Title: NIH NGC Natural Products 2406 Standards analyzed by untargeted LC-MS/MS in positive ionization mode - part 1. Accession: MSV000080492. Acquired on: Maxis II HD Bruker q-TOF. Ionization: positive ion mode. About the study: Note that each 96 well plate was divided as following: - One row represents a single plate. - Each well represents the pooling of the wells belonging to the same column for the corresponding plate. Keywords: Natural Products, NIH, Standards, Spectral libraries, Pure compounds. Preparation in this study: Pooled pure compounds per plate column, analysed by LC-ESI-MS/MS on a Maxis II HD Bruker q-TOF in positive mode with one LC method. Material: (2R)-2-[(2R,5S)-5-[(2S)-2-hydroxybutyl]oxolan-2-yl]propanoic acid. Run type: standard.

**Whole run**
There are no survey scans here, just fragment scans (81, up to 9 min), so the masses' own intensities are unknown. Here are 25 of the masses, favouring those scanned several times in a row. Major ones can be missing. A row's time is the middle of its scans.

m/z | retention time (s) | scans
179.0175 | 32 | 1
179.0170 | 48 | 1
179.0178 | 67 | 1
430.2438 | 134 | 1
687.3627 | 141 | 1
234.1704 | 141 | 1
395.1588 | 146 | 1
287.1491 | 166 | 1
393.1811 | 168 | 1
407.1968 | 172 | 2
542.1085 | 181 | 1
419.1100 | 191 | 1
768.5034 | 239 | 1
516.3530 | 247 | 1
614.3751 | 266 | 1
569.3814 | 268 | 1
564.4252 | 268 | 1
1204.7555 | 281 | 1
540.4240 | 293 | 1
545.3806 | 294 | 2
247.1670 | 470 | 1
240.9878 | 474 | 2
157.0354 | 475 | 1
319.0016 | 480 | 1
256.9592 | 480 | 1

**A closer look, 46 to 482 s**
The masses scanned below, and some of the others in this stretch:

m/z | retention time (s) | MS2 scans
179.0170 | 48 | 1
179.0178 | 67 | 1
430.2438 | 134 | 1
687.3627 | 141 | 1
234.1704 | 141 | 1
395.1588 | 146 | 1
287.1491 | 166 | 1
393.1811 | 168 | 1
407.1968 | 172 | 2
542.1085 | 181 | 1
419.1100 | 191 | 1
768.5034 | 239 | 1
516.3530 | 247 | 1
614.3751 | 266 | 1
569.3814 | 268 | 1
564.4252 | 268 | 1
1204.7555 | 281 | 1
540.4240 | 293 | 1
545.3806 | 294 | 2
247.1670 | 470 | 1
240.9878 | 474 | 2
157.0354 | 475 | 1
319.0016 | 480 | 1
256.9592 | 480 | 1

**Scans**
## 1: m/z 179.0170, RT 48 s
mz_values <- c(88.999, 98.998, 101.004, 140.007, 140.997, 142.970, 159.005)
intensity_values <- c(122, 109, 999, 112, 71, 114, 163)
Best ion formula, uncertain: C4H12NaO2S2+. This scan alone may not settle the call. (p = 0.66)

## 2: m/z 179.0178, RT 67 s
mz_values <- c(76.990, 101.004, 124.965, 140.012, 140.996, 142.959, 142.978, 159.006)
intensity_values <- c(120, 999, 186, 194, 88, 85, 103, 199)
Best ion formula, uncertain: C4H12NaO2S2+. (p = 0.64)

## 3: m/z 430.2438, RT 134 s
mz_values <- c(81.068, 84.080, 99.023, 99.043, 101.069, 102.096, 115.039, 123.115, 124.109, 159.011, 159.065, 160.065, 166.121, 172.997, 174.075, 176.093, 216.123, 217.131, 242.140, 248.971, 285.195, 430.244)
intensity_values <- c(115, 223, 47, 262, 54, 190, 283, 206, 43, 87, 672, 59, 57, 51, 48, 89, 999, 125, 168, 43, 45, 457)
Likely COC(=O)CCC(=O)OCCN1C(C)(C)CC(OC(=O)CCC(=O)OC)CC1(C)C (C21H35NO8, [M+H]+). (p = 0.77). Class: Carboxylic acids and derivatives.
Ranked candidates for C21H35NO8 [M+H]+:
- 77% COC(=O)CCC(=O)OCCN1C(C)(C)CC(OC(=O)CCC(=O)OC)CC1(C)C
- 23% not listed

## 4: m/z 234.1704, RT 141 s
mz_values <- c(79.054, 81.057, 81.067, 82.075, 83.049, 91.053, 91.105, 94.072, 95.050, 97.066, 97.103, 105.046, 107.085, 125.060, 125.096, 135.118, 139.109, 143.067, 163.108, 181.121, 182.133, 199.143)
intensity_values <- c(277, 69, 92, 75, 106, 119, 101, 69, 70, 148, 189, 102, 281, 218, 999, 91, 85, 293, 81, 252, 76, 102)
Assigned product ions: 181.121 C11H17O2+, 125.096 C8H13O+, 125.060 C7H9O2+, 107.085 C8H11+, 97.103 C7H13+, 79.054 C6H7+. CCC(O)CC1CCC(C(C)C(=O)O)O1; C11H20O4, [M+NH4]+. No standard was run. (p = 1.00). Class: Oxolanes.
Ranked candidates for C11H20O4 [M+NH4]+:
- 100% CCC(O)CC1CCC(C(C)C(=O)O)O1
- 0% not listed

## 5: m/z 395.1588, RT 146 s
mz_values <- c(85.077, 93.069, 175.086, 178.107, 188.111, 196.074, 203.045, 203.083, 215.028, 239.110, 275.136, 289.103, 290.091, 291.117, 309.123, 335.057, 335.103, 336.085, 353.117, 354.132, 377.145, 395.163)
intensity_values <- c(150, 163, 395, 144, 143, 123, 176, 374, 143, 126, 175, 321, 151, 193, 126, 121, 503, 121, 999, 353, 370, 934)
Fragment formulas: 353.117 C19H17N2O5+, 335.103 C19H15N2O4+, 203.083 C11H11N2O2+, 175.086 C10H11N2O+. Best ion formula, uncertain: C22H23N2O5+. (p = 0.61)

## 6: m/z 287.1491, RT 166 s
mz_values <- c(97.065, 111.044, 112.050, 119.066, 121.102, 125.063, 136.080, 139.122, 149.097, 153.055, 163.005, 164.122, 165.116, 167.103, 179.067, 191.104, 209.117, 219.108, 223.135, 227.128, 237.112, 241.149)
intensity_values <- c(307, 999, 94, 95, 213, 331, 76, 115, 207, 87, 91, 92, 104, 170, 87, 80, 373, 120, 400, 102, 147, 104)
Fragments: 223.135 C13H19O3+, 209.117 C12H17O3+, 111.044 C6H7O2+, 97.065 C6H9O+. Likely CCC(C)(C(=O)CC1C(=O)OC(C)(O)C1C)C(=O)OC (C14H22O6, [M+H]+). (p = 0.85). Class: Fatty Acyls.
Ranked candidates for C14H22O6 [M+H]+:
- 85% CCC(C)(C(=O)CC1C(=O)OC(C)(O)C1C)C(=O)OC
- 15% not listed

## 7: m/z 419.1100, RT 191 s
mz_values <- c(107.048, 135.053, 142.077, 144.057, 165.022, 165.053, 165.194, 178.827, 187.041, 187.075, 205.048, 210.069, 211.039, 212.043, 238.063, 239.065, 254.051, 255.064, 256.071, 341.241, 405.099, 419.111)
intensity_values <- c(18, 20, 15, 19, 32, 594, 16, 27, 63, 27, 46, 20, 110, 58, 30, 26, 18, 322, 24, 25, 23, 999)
Likely formula C22H20O7 ([M+Na]+, ion C22H20NaO7+). (p = 0.95) Class: Azaphilones.

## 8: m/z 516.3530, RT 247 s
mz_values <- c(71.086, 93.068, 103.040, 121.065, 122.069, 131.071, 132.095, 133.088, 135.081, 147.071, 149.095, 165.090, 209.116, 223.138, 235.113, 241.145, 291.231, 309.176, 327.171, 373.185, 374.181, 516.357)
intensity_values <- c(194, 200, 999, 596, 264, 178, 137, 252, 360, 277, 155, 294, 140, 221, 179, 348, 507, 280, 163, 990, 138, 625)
Ion formula C27H50NO8+; adduct and structure open. This scan alone may not settle the call. (p = 0.95)

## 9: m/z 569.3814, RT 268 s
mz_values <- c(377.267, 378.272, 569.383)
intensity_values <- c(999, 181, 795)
Ion formula C33H54NaO6+; adduct and structure open. This ion alone may not settle the call. (p = 0.91)

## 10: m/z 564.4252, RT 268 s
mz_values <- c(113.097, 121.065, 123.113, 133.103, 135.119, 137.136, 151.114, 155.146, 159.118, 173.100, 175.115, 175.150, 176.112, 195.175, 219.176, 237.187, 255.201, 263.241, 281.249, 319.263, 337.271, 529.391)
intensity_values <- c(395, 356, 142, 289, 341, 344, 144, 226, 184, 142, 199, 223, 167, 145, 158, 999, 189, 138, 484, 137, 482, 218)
Ion formula C33H58NO6+; adduct and structure open. (p = 0.93)

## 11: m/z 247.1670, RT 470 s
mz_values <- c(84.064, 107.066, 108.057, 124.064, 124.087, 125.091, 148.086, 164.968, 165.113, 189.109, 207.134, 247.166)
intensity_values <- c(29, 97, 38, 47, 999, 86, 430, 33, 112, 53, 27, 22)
Best ion formula, uncertain: C12H19N6+. (p = 0.74)

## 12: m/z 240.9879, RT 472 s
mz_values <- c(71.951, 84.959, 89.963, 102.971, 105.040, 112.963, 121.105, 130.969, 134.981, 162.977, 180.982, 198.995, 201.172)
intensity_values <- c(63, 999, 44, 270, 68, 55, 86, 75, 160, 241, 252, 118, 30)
Likely inorganic or metal-containing ion. (p = 0.80)

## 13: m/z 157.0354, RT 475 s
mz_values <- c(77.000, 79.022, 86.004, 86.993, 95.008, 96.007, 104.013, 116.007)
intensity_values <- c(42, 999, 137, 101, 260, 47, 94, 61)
Ion formula C4H13O2S2+; adduct and structure open. (p = 0.97)

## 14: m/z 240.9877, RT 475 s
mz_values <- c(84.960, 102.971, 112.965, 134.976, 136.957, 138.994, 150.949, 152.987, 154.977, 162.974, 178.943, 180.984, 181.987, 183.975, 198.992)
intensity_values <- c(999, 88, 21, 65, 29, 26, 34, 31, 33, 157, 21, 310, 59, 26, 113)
Likely inorganic or metal-containing ion. (p = 0.80)

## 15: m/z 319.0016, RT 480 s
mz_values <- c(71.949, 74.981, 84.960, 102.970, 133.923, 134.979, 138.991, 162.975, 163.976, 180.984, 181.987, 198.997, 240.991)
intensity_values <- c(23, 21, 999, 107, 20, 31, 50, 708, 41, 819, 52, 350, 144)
Likely inorganic or metal-containing ion. (p = 0.80)

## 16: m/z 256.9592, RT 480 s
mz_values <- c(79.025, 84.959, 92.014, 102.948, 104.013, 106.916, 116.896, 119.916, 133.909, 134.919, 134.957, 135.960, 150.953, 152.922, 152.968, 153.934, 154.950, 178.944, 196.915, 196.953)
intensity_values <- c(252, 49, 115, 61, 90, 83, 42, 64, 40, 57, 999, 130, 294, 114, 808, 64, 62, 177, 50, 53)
Likely inorganic or metal-containing ion. (p = 0.80)

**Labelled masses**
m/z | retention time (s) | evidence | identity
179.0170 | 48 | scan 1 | tentatively C4H12NaO2S2+
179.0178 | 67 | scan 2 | tentatively C4H12NaO2S2+
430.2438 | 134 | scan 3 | likely COC(=O)CCC(=O)OCCN1C(C)(C)CC(OC(=O)CCC(=O)OC)CC1(C)C, C21H35NO8 [M+H]+, usually a lab contaminant
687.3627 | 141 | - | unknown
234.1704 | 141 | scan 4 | CCC(O)CC1CCC(C(C)C(=O)O)O1, C11H20O4 [M+NH4]+
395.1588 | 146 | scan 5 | tentatively C22H23N2O5+
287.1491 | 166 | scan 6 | likely CCC(C)(C(=O)CC1C(=O)OC(C)(O)C1C)C(=O)OC, C14H22O6 [M+H]+
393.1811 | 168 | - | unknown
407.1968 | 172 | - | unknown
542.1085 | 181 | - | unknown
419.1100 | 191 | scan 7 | probably C22H20O7 [M+Na]+
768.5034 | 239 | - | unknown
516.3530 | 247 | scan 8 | probably C27H50NO8+
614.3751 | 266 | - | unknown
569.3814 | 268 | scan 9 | probably C33H54NaO6+
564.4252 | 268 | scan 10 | C33H58NO6+
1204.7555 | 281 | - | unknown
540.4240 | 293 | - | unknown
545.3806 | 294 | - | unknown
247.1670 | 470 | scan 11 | tentatively C12H19N6+
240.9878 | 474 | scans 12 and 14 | probably an inorganic or metal-containing ion
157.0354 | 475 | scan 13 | C4H13O2S2+
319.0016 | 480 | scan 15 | probably an inorganic or metal-containing ion
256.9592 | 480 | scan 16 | probably an inorganic or metal-containing ion